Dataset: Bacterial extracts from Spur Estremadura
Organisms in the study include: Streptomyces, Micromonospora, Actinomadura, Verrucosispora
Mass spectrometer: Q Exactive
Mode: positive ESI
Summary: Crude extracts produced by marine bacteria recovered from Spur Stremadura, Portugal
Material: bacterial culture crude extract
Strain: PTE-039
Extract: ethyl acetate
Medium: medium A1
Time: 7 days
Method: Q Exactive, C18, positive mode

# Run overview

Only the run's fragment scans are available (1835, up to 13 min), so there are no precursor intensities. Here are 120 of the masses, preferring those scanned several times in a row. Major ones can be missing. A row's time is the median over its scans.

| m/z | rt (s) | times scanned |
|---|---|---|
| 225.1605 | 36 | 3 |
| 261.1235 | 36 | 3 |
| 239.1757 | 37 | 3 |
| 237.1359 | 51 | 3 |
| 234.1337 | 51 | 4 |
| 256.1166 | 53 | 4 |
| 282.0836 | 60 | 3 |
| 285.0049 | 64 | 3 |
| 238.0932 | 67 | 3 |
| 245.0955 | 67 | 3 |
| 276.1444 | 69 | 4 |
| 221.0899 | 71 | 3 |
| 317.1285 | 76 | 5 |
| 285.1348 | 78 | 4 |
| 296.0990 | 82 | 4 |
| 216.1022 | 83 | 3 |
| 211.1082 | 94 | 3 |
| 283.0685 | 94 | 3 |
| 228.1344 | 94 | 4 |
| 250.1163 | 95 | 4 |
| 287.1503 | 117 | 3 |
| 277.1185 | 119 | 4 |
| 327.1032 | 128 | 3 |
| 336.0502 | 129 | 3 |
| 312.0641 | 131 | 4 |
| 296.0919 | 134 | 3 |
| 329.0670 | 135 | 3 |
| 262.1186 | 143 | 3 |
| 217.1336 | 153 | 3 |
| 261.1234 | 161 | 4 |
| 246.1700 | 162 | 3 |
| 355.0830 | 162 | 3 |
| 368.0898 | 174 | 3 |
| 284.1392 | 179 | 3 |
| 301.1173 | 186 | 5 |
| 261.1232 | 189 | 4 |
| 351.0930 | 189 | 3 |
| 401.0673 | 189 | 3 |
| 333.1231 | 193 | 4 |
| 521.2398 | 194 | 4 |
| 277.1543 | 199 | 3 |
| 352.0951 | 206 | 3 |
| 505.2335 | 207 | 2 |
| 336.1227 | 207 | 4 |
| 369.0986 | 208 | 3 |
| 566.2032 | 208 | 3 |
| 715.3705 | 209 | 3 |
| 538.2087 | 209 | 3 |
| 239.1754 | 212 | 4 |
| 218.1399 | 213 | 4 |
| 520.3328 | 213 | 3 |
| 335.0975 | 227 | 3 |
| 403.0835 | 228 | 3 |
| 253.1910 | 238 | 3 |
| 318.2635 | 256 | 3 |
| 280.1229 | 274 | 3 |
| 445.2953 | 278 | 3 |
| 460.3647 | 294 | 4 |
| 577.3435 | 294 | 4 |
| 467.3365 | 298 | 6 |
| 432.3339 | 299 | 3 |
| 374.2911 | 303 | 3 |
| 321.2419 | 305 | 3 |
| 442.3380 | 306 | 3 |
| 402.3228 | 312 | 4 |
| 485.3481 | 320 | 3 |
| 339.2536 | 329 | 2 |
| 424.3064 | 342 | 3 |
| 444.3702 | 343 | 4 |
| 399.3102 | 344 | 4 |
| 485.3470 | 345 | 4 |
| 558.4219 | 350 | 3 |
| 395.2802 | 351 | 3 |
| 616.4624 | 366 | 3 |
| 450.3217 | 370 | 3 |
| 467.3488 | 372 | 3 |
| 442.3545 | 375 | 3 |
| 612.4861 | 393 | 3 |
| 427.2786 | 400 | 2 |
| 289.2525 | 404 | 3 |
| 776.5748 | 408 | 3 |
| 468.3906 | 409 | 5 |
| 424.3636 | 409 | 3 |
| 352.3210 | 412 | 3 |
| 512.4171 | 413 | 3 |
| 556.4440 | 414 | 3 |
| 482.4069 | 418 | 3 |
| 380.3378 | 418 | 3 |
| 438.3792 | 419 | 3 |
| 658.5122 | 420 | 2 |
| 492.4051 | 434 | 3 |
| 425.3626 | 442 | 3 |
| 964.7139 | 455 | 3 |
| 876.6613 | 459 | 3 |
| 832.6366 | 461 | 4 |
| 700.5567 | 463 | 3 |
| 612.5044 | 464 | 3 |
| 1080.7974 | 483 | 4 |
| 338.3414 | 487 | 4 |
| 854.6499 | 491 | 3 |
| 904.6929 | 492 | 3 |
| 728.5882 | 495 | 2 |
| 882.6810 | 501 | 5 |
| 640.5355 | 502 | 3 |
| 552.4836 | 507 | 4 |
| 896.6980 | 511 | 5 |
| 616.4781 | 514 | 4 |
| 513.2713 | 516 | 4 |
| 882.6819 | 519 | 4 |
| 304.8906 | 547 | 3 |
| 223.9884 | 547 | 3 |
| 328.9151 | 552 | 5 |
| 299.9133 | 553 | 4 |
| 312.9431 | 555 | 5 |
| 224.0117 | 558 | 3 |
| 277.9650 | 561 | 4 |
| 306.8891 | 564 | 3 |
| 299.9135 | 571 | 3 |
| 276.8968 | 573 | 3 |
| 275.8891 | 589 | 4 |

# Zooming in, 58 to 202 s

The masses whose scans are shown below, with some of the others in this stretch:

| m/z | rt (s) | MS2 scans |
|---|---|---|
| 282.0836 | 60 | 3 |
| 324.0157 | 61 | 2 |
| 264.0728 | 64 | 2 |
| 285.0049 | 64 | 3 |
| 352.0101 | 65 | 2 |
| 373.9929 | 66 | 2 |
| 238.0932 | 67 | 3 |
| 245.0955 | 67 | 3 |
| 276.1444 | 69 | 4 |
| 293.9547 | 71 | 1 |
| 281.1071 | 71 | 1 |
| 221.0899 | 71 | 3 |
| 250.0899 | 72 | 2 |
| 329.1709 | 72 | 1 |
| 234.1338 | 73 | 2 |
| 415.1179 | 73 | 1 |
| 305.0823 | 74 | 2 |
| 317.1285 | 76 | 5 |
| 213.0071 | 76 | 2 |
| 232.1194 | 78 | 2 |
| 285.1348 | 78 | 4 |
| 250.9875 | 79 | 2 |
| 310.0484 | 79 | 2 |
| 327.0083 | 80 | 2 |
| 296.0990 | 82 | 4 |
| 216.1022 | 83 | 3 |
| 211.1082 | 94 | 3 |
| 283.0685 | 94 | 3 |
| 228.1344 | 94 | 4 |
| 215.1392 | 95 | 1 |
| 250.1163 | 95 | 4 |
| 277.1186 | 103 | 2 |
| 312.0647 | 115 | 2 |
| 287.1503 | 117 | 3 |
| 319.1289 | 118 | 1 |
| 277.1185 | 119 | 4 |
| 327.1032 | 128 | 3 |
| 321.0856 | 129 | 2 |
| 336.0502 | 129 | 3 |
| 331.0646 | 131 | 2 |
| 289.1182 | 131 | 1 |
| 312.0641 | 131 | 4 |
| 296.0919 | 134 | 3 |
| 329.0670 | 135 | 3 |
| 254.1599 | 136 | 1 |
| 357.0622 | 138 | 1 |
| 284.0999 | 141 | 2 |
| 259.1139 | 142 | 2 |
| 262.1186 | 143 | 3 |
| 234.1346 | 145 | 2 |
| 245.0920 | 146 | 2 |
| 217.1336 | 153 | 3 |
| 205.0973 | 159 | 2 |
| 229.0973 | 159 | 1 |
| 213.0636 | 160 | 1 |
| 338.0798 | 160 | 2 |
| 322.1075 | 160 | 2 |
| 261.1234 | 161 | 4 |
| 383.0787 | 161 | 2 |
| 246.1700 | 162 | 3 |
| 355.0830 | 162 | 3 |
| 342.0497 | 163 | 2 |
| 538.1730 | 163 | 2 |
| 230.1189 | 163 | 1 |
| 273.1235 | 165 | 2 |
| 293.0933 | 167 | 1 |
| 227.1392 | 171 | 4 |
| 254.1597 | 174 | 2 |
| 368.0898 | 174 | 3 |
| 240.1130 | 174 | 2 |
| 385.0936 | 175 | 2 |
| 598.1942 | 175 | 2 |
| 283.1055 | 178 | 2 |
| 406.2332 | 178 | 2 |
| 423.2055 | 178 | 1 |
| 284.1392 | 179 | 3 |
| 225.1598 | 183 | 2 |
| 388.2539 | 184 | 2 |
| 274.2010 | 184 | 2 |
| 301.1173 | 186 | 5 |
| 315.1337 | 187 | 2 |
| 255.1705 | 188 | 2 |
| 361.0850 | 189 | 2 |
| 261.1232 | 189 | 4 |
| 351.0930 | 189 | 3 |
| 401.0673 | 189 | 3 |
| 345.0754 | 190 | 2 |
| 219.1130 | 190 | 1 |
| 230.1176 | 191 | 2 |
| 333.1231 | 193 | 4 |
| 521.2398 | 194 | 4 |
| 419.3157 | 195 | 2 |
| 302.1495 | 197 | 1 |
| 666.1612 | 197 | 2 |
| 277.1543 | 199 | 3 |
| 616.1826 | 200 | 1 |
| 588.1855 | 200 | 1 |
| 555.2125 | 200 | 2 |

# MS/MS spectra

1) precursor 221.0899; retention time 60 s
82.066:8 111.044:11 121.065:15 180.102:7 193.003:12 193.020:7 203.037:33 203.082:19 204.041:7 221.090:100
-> Low-mass fragments fit 121.065 C8H9O+, 111.044 C6H7O2+, 82.066 C5H8N+. No formula scored well. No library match.

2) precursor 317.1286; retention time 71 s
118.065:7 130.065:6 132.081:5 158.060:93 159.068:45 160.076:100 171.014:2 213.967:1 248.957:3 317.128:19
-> The ion is C20H17N2O2+. Estimated probability 0.99.
Ranked candidates for C20H16N2O2 [M+H]+: Oc1ccc2ccccc2c1NNc1c(O)ccc2ccccc12 (in silico): 0.13; 5-[2-(8-hydroxyquinolin-5-yl)ethyl]quinolin-8-ol, Oc1ccc(CCc2ccc(O)c3ncccc23)c2cccnc12: 0.09; not listed: 0.78
Annotated peaks: 118.065: C8H8N+; 130.065: C9H8N+; 132.081: C9H10N+; 158.060: C10H8NO+; 159.068: C10H9NO+•; 160.076: C10H10NO+; 317.128: precursor

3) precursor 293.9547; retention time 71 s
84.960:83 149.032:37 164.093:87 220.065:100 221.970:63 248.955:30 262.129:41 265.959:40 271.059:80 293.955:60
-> Precursor loses CO to 265.959. No formula scored well. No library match.

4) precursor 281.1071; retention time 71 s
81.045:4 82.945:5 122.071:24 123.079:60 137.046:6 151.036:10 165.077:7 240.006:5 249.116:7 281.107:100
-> [M+H]+ of C12H16N4O2S; best candidate, uncertain: Cc1ncc(Cn2c(C)c(CCO)sc2=O)c(N)n1. Estimated probability 0.62.
Ranked candidates for C12H16N4O2S [M+H]+: Cc1ncc(Cn2c(C)c(CCO)sc2=O)c(N)n1: 0.62; not listed: 0.38
Annotated peaks: 81.045: C4H5N2+; 122.071: C6H8N3+; 123.079: C6H9N3+•; 137.046: C5H5N4O+; 165.077: C7H9N4O+; 281.107: precursor

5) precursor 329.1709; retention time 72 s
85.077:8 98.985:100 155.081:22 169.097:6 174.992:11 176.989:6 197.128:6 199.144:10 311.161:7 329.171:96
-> Low-mass fragments fit 155.081 C7H11N2O2+, 85.077 C4H9N2+. No formula scored well. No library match.

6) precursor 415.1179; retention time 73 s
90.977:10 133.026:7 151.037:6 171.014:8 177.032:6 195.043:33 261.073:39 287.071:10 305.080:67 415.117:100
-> No formula scored well. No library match.

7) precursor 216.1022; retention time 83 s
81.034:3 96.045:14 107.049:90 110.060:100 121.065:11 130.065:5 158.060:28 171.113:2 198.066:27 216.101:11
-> C13H14NO2+; most likely C13H13NO2 as [M+H]+. No structure assigned. Estimated probability 0.95.
Annotated peaks: 96.045: C5H6NO+; 107.049: C7H7O+; 110.060: C6H8NO+; 121.065: C8H9O+ (C5H5NO lost); 130.065: C9H8N+ (C4H6O2 lost); 158.060: C10H8NO+ (C3H6O lost); 216.101: precursor

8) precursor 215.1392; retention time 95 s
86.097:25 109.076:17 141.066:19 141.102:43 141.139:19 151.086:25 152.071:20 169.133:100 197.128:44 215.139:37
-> C10H19N2O3+; most likely C10H18N2O3 as [M+H]+. No structure assigned. Estimated probability 0.98.
Ranked candidates for C10H18N2O3 [M+H]+: CC(C)CC1NC(=O)C(C(C)O)NC1=O: 0.17; 3-butan-2-yl-6-(1-hydroxyethyl)piperazine-2,5-dione, CCC(C)C1NC(=O)C(C(C)O)NC1=O (in silico): 0.05; not listed: 0.78
Annotated peaks: 86.097: C5H12N+; 109.076: C6H9N2+; 141.066: C6H9N2O2+ (C4H10O lost); 141.102: C7H13N2O+ (C3H6O2 lost); 141.139: C8H17N2+ (C2H2O3 lost); 151.086: C8H11N2O+; 152.071: C8H10NO2+; 169.133: C9H17N2O+ (CH2O2 lost); 197.128: C10H17N2O2+ (H2O lost); 215.139: precursor

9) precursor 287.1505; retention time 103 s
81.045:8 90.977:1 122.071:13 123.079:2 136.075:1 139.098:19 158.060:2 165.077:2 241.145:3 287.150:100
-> C15H19N4O2+; most likely C15H18N4O2 as [M+H]+. No structure assigned. Estimated probability 0.94.
Ranked candidates for C15H18N4O2 [M+H]+: Cc1ncc(CNC(=O)C(O)Cc2ccccc2)c(N)n1 (in silico): 0.23; not listed: 0.77
Annotated peaks: 81.045: C4H5N2+; 122.071: C6H8N3+; 123.079: C6H9N3+•; 136.075: C8H10NO+; 139.098: C6H11N4+; 158.060: C10H8NO+; 165.077: C7H9N4O+; 241.145: C14H17N4+ (CH2O2 lost); 287.150: precursor

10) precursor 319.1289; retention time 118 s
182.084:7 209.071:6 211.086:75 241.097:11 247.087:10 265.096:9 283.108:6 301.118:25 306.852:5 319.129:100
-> C16H19N2O5+; most likely C16H18N2O5 as [M+H]+. No structure assigned. Estimated probability 0.99.
Ranked candidates for C16H18N2O5 [M+H]+: 1-(1H-perimidin-2-yl)pentane-1,2,3,4,5-pentol, OCC(O)C(O)C(O)C(O)C1=Nc2cccc3cccc(c23)N1: 0.16; 1-(9H-pyrido[3,4-b]indol-1-yl)pentane-1,2,3,4,5-pentol, OCC(O)C(O)C(O)C(O)c1nccc2c1[nH]c1ccccc12 (in silico): 0.13; 1-(1H-benzo[f]benzimidazol-2-yl)pentane-1,2,3,4,5-pentol, OCC(O)C(O)C(O)C(O)c1nc2cc3ccccc3cc2[nH]1: 0.13; OCc1cc2c([nH]c3ccccc32)c(C(O)C(O)C(O)CO)n1: 0.06; not listed: 0.52
Annotated peaks: 209.071: C13H9N2O+; 211.086: C13H11N2O+; 241.097: C14H13N2O2+ (C2H6O3 lost); 247.087: C16H11N2O+; 265.096: C16H13N2O2+ (3 H2O lost); 283.108: C16H15N2O3+ (2 H2O lost); 301.118: C16H17N2O4+ (H2O lost); 319.129: precursor

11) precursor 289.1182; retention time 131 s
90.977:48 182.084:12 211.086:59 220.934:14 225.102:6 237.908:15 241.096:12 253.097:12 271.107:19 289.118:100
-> C15H17N2O4+; most likely C15H16N2O4 as [M+H]+. No structure assigned. Estimated probability 0.98.
Ranked candidates for C15H16N2O4 [M+H]+: OCC(O)C(O)C(O)c1nccc2c1[nH]c1ccccc12 (in silico): 0.11; not listed: 0.89
Annotated peaks: 182.084: C12H10N2+•; 211.086: C13H11N2O+ (C2H6O3 lost); 225.102: C14H13N2O+ (CH2O2 + H2O lost); 241.096: C14H13N2O2+ (CH4O2 lost); 253.097: C15H13N2O2+ (2 H2O lost); 271.107: C15H15N2O3+ (H2O lost); 289.118: precursor

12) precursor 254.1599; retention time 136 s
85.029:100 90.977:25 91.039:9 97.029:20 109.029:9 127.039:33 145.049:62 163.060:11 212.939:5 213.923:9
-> C10H24NO6+; most likely C10H20O6 as [M+NH4]+. No structure assigned. Estimated probability 0.98.
Ranked candidates for C10H20O6 [M+NH4]+: Butyl-a-glucopyranoside, CCCCOC1OC(CO)C(O)C(O)C1O: 0.15; 2-butan-2-yloxy-6-(hydroxymethyl)oxane-3,4,5-triol, CCC(C)OC1OC(CO)C(O)C(O)C1O: 0.09; 2-(hydroxymethyl)-6-(2-methylpropoxy)oxane-3,4,5-triol, CC(C)COC1OC(CO)C(O)C(O)C1O: 0.07; n-butyl-beta-d-fructopyranoside, CCCCOC1(CO)OCC(O)C(O)C1O: 0.03; not listed: 0.66
Annotated peaks: 85.029: C4H5O2+; 91.039: C3H7O3+; 97.029: C5H5O2+; 109.029: C6H5O2+; 127.039: C6H7O3+

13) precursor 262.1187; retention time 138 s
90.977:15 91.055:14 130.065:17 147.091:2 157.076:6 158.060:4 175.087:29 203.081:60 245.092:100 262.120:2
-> The ion is C13H16N3O3+. Estimated probability 1.00.
Annotated peaks: 91.055: C7H7+; 130.065: C9H8N+; 157.076: C10H9N2+; 158.060: C10H8NO+; 175.087: C10H11N2O+ (C3H5NO2 lost); 203.081: C11H11N2O2+ (C2H5NO lost); 245.092: C13H13N2O3+ (NH3 lost); 262.120: precursor

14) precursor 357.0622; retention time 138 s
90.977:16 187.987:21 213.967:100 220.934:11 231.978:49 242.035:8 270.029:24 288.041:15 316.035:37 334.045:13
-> Likely inorganic or metal-containing ion. Estimated probability 0.80.

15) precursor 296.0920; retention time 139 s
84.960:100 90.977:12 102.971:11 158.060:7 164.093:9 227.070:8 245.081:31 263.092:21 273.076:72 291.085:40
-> Low-mass fragments fit 164.093 C7H10N5+. No formula scored well. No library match.

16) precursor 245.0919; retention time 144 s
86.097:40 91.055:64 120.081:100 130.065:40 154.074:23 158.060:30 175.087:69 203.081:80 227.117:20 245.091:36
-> Best ion formula, uncertain: C13H13N2O3+. Estimated probability 0.86.
Annotated peaks: 91.055: C7H7+; 120.081: C8H10N+; 130.065: C9H8N+; 154.074: C7H10N2O2+•; 158.060: C10H8NO+ (C3H5NO2 lost); 175.087: C10H11N2O+ (C3H2O2 lost); 203.081: C11H11N2O2+ (C2H2O lost); 245.091: precursor

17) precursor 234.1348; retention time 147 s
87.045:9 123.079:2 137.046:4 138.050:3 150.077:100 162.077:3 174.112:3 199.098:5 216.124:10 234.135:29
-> C11H16N5O+; most likely C11H15N5O as [M+H]+. No structure assigned. Estimated probability 0.98.
Annotated peaks: 150.077: C6H8N5+ (C5H8O lost); 199.098: C11H11N4+ (H2O + NH3 lost); 216.124: C11H14N5+ (H2O lost); 234.135: precursor

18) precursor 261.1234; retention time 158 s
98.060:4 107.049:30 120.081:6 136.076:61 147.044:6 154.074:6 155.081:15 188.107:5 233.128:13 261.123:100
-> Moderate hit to cyclo(tyrosyl-prolyl), c1(O)ccc(CC2N=C(O)C3CCCN3C2=O)cc1; C14H16N2O3 as [M+H]+. The formula is firmer than the structure.
Annotated peaks: 98.060: C5H8NO+; 107.049: C7H7O+; 136.076: C8H10NO+; 147.044: C9H7O2+; 154.074: C7H10N2O2+•; 155.081: C7H11N2O2+; 188.107: C12H14NO+ (C2H3NO2 lost); 233.128: C13H17N2O2+ (CO lost); 261.123: precursor

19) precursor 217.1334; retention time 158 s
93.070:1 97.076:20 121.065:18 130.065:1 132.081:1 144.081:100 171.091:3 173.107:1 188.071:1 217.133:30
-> The ion is C13H17N2O+. This scan alone may not settle the call. Estimated probability 0.96.
Annotated peaks: 97.076: C5H9N2+; 121.065: C8H9O+ (C5H8N2 lost); 144.081: C10H10N+ (C3H7NO lost); 217.133: precursor

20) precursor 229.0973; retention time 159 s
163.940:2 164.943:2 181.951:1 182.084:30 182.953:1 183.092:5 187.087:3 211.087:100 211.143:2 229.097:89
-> C13H13N2O2+; most likely C13H12N2O2 as [M+H]+. No structure assigned. Estimated probability 0.91.
Ranked candidates for C13H12N2O2 [M+H]+: 2-(2-aminoanilino)benzoic acid, Nc1ccccc1Nc1ccccc1C(=O)O: 0.18; 1-(9H-pyrido[3,4-b]indol-1-yl)ethane-1,2-diol, OCC(O)c1nccc2c1[nH]c1ccccc12: 0.09; 9-amino-1,2-dihydroacridine-1,2-diol, Nc1c2c(nc3ccccc13)C=CC(O)C2O: 0.09; not listed: 0.64
Annotated peaks: 182.084: C12H10N2+•; 183.092: C12H11N2+ (CH2O2 lost); 211.087: C13H11N2O+ (H2O lost); 229.097: precursor

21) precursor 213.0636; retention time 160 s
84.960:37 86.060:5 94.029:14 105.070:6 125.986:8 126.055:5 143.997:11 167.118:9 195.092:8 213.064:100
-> Low-mass fragments fit 105.070 C8H9+, 94.029 C5H4NO+, 86.060 C4H8NO+. No formula scored well. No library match.

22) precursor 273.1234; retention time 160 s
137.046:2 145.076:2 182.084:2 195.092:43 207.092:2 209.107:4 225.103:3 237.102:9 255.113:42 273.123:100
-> C15H17N2O3+; most likely C15H16N2O3 as [M+H]+. No structure assigned. Estimated probability 0.95. Likely class: Harmala alkaloids.
Ranked candidates for C15H16N2O3 [M+H]+: 4-(9H-Pyrido[3,4-b]indol-1-yl)-1,2,4-butanetriol, OCC(O)CC(O)c1nccc2c1[nH]c1ccccc12: 0.37; not listed: 0.63
Annotated peaks: 145.076: C9H9N2+; 195.092: C13H11N2+ (C2H6O3 lost); 207.092: C14H11N2+; 209.107: C14H13N2+ (CH2O2 + H2O lost); 225.103: C14H13N2O+ (CH4O2 lost); 237.102: C15H13N2O+ (2 H2O lost); 255.113: C15H15N2O2+ (H2O lost); 273.123: precursor

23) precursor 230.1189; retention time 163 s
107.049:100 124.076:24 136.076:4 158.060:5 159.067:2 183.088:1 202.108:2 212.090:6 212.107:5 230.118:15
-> The ion is C14H16NO2+. Estimated probability 1.00.
Annotated peaks: 107.049: C7H7O+; 124.076: C7H10NO+; 136.076: C8H10NO+ (C6H6O lost); 158.060: C10H8NO+ (C4H8O lost); 212.107: C14H14NO+ (H2O lost); 230.118: precursor

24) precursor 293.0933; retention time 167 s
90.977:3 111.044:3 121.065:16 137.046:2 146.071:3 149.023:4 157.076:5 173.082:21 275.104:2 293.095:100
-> Low-mass fragments fit 157.076 C10H9N2+, 121.065 C8H9O+, 111.044 C6H7O2+. No formula scored well. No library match.

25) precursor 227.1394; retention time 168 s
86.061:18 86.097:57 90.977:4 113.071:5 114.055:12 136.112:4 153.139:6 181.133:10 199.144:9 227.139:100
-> The ion is C11H19N2O3+. Estimated probability 1.00.
Annotated peaks: 86.061: C4H8NO+; 86.097: C5H12N+; 113.071: C5H9N2O+; 114.055: C5H8NO2+; 136.112: C9H14N+ (C2H5NO3 lost); 153.139: C9H17N2+ (C2H2O3 lost); 181.133: C10H17N2O+ (CH2O2 lost); 199.144: C10H19N2O2+ (CO lost); 227.139: precursor

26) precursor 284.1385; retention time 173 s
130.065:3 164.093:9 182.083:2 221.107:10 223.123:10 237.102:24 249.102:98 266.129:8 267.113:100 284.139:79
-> C16H18N3O2+; most likely C16H17N3O2 as [M+H]+. No structure assigned. Estimated probability 0.94.
Annotated peaks: 221.107: C15H13N2+ (CH5NO2 lost); 223.123: C15H15N2+ (CH3NO2 lost); 237.102: C15H13N2O+ (CH5NO lost); 249.102: C16H13N2O+ (H2O + NH3 lost); 266.129: C16H16N3O+ (H2O lost); 267.113: C16H15N2O2+ (NH3 lost); 284.139: precursor

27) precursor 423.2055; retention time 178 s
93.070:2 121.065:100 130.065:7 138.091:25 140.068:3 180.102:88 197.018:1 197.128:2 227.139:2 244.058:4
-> Low-mass fragments fit 138.091 C8H12NO+, 130.065 C9H8N+, 121.065 C8H9O+. No formula scored well. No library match.

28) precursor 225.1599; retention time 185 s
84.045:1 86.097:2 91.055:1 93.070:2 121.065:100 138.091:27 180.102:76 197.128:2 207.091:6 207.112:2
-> The ion is C12H21N2O2+. Estimated probability 1.00. Likely class: Phenols.
Annotated peaks: 121.065: C8H9O+; 138.091: C8H12NO+ (C4H9NO lost); 180.102: C10H14NO2+ (C2H7N lost)

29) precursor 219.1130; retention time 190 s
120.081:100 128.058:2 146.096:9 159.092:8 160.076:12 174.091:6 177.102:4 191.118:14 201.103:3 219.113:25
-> C12H15N2O2+; most likely C12H14N2O2 as [M+H]+. No structure assigned. Estimated probability 0.89.
Ranked candidates for C12H14N2O2 [M+H]+: Cyclo(L-Phe-Ala), CC1NC(=O)C(Cc2ccccc2)NC1=O: 0.31; not listed: 0.69
Annotated peaks: 120.081: C8H10N+ (C4H5NO2 lost); 146.096: C10H12N+ (C2H3NO2 lost); 159.092: C10H11N2+ (C2H4O2 lost); 160.076: C10H10NO+ (C2H5NO lost); 174.091: C11H12NO+ (CH3NO lost); 191.118: C11H15N2O+ (CO lost); 219.113: precursor

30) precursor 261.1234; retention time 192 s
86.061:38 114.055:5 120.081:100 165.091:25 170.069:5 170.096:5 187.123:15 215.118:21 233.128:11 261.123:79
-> C14H16N2O3, [M+H]+: cyclo(-L-Phe-D-6-Hyp) or an isomer (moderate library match). C12(O)CCCN1C(=O)C(Cc1ccccc1)NC2=O.
Annotated peaks: 86.061: C4H8NO+; 114.055: C5H8NO2+; 120.081: C8H10N+; 170.096: C12H12N+ (C2H5NO3 lost); 187.123: C12H15N2+ (C2H2O3 lost); 215.118: C13H15N2O+ (CH2O2 lost); 261.123: precursor

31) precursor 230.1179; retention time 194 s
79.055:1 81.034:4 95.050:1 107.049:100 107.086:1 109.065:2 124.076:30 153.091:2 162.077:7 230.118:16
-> Best ion formula, uncertain: C14H16NO2+. Estimated probability 0.58.
Annotated peaks: 107.049: C7H7O+; 124.076: C7H10NO+; 230.118: precursor

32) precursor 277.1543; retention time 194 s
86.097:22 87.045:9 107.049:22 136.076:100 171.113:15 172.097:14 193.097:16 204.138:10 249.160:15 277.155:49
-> [M+H]+ of C15H20N2O3. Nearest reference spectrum Cyclo(Tyr-Leu), C(C(C)C)C1NC(=O)C(Cc2ccc(O)cc2)NC1=O; the fit is partial, so an isomer is as likely.
Annotated peaks: 86.097: C5H12N+; 107.049: C7H7O+; 136.076: C8H10NO+; 171.113: C8H15N2O2+; 204.138: C13H18NO+ (C2H3NO2 lost); 249.160: C14H21N2O2+ (CO lost); 277.155: precursor

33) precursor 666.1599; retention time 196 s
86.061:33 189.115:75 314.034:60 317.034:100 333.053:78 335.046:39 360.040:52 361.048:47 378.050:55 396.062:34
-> Low-mass fragments fit 86.061 C4H8NO+. No formula scored well. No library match.

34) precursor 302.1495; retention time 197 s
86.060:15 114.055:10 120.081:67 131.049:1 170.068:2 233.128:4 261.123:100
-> Best ion formula, uncertain: C16H20N3O3+. Another ion of the same compound would help confirm this. Estimated probability 0.72.
Annotated peaks: 86.060: C4H8NO+; 114.055: C5H8NO2+; 120.081: C8H10N+; 233.128: C13H17N2O2+ (C3H3NO lost); 261.123: C14H17N2O3+ (C2H3N lost)

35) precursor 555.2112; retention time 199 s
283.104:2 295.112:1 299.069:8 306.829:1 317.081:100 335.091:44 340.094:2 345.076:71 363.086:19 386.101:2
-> Tentative formulas, best first: C32H31N2O7+ 0.22. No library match.

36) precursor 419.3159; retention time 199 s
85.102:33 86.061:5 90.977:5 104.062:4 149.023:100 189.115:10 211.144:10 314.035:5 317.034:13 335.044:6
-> C26H43O4+; most likely C26H42O4 as [M+H]+. No structure assigned. This scan alone may not settle the call. Estimated probability 0.75.
Annotated peaks: 85.102: C6H13+; 149.023: C8H5O3+

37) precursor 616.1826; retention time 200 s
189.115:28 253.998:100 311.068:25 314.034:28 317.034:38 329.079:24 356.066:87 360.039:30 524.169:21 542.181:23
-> Precursor loses C2H2O3 to 542.181. No formula scored well. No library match.

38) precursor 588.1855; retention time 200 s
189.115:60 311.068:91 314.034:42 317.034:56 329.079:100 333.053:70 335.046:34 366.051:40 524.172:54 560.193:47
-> Tentative formulas, best first: C24H34N3O12S+ 0.09. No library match.

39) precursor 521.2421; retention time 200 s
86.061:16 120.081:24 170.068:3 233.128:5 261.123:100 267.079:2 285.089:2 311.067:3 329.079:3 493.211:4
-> The ion at 261.123 would be the monomer if this is a proton-bound dimer. Low-mass fragments fit 120.081 C8H10N+, 86.061 C4H8NO+. Often a marker: 120.081 (phenylalanine immonium); isomers are possible. No formula scored well. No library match.

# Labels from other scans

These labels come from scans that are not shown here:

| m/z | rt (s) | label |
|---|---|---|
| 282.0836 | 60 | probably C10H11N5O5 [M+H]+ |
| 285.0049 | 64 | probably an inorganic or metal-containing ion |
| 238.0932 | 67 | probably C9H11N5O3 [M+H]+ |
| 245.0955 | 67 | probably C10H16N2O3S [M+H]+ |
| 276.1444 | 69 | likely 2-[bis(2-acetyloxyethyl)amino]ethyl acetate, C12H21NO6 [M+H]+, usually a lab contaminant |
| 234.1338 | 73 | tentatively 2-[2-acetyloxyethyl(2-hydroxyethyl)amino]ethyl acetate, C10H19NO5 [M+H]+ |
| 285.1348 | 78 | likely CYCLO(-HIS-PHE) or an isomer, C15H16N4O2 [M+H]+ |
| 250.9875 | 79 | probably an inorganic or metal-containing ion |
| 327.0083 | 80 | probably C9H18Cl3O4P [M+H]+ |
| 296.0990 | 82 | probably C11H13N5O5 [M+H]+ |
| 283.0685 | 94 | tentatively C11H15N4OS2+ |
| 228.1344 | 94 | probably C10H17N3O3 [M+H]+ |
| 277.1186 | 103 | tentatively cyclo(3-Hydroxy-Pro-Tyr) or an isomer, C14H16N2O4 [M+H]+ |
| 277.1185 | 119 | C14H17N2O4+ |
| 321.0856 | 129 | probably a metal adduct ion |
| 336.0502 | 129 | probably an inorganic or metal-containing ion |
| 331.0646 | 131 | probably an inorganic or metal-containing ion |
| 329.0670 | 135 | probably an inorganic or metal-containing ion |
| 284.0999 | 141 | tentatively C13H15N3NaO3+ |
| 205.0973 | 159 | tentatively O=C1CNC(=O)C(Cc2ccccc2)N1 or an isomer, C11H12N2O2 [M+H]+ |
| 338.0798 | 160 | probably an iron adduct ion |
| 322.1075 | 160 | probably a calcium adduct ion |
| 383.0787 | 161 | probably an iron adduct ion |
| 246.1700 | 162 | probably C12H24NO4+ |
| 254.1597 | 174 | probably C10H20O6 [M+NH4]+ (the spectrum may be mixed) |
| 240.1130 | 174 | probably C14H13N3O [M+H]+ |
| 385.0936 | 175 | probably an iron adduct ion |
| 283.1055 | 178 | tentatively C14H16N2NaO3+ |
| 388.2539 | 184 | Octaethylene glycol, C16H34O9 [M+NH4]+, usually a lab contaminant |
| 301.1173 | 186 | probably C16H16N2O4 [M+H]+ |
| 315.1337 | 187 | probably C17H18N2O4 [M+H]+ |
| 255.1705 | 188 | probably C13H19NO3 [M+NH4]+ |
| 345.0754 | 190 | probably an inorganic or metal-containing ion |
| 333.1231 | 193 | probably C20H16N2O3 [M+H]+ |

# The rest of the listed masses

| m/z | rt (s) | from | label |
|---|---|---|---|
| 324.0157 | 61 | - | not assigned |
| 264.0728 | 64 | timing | probably [M+H-H2O]+ of the molecule that gives 282.0836 (C10H11N5O5) |
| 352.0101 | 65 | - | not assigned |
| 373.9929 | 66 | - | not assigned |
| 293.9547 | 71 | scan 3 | not assigned |
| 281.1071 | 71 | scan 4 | tentatively Cc1ncc(Cn2c(C)c(CCO)sc2=O)c(N)n1, C12H16N4O2S [M+H]+ |
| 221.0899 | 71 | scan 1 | not assigned |
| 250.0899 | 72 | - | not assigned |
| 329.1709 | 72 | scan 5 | not assigned |
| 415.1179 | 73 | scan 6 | not assigned |
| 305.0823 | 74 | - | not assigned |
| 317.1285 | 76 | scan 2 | C20H17N2O2+ |
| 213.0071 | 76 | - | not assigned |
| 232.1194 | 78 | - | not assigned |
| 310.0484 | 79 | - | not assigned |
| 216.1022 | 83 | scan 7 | probably C13H13NO2 [M+H]+ |
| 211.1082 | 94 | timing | probably [M+H-NH3]+ of the molecule that gives 228.1344 (C10H17N3O3) |
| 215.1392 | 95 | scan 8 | probably C10H18N2O3 [M+H]+ |
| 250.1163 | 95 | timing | probably [M+Na]+ of the molecule that gives 228.1344 (C10H17N3O3) |
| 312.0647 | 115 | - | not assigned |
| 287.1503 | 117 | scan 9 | probably C15H18N4O2 [M+H]+ |
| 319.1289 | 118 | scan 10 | probably C16H18N2O5 [M+H]+ |
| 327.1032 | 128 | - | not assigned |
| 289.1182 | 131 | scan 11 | probably C15H16N2O4 [M+H]+ |
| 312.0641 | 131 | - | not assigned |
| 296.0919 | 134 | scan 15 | not assigned |
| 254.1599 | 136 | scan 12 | probably C10H20O6 [M+NH4]+ |
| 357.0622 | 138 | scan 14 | probably an inorganic or metal-containing ion |
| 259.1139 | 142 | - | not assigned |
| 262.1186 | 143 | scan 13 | C13H16N3O3+ |
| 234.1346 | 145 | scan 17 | probably C11H15N5O [M+H]+ |
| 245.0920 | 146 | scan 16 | tentatively C13H13N2O3+ |
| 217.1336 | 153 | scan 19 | probably C13H17N2O+ |
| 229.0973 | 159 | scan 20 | probably C13H12N2O2 [M+H]+ |
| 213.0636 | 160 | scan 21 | not assigned |
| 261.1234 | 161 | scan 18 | tentatively cyclo(tyrosyl-prolyl) or an isomer, C14H16N2O3 [M+H]+ |
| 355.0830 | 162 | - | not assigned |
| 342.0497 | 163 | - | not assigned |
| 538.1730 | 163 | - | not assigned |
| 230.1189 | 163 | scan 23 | C14H16NO2+ |
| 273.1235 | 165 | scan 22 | probably C15H16N2O3 [M+H]+ |
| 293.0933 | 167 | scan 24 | not assigned |
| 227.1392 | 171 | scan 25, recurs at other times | C11H19N2O3+ (perhaps background, or a peak's tail) |
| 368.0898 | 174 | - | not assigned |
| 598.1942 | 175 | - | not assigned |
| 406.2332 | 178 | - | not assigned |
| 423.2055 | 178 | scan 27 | not assigned |
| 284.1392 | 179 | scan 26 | probably C16H17N3O2 [M+H]+ |
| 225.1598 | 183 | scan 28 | C12H21N2O2+ |
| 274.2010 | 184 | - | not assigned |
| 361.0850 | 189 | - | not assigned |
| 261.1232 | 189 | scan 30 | tentatively cyclo(-L-Phe-D-6-Hyp) or an isomer, C14H16N2O3 [M+H]+ |
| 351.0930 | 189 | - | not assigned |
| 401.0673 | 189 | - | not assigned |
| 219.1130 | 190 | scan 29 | probably C12H14N2O2 [M+H]+ |
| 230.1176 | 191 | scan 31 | tentatively C14H16NO2+ |
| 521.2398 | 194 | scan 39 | not assigned |
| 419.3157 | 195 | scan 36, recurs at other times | probably C26H42O4 [M+H]+ (perhaps background, or a peak's tail) |
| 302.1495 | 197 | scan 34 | tentatively C16H20N3O3+ |
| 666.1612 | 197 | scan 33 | not assigned |
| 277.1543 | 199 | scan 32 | tentatively Cyclo(Tyr-Leu) or an isomer, C15H20N2O3 [M+H]+ |
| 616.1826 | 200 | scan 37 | not assigned |
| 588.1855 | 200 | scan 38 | not assigned |
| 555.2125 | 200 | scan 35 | not assigned |

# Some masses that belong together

- At 60 s, 2 masses probably come from one molecule, C10H11N5O5: 282.0836 [M+H]+ and 264.0728 [M+H-H2O]+.
- At 94 s, 3 masses probably come from one molecule, C10H17N3O3: 228.1344 [M+H]+, 250.1163 [M+Na]+ and 211.1082 [M+H-NH3]+.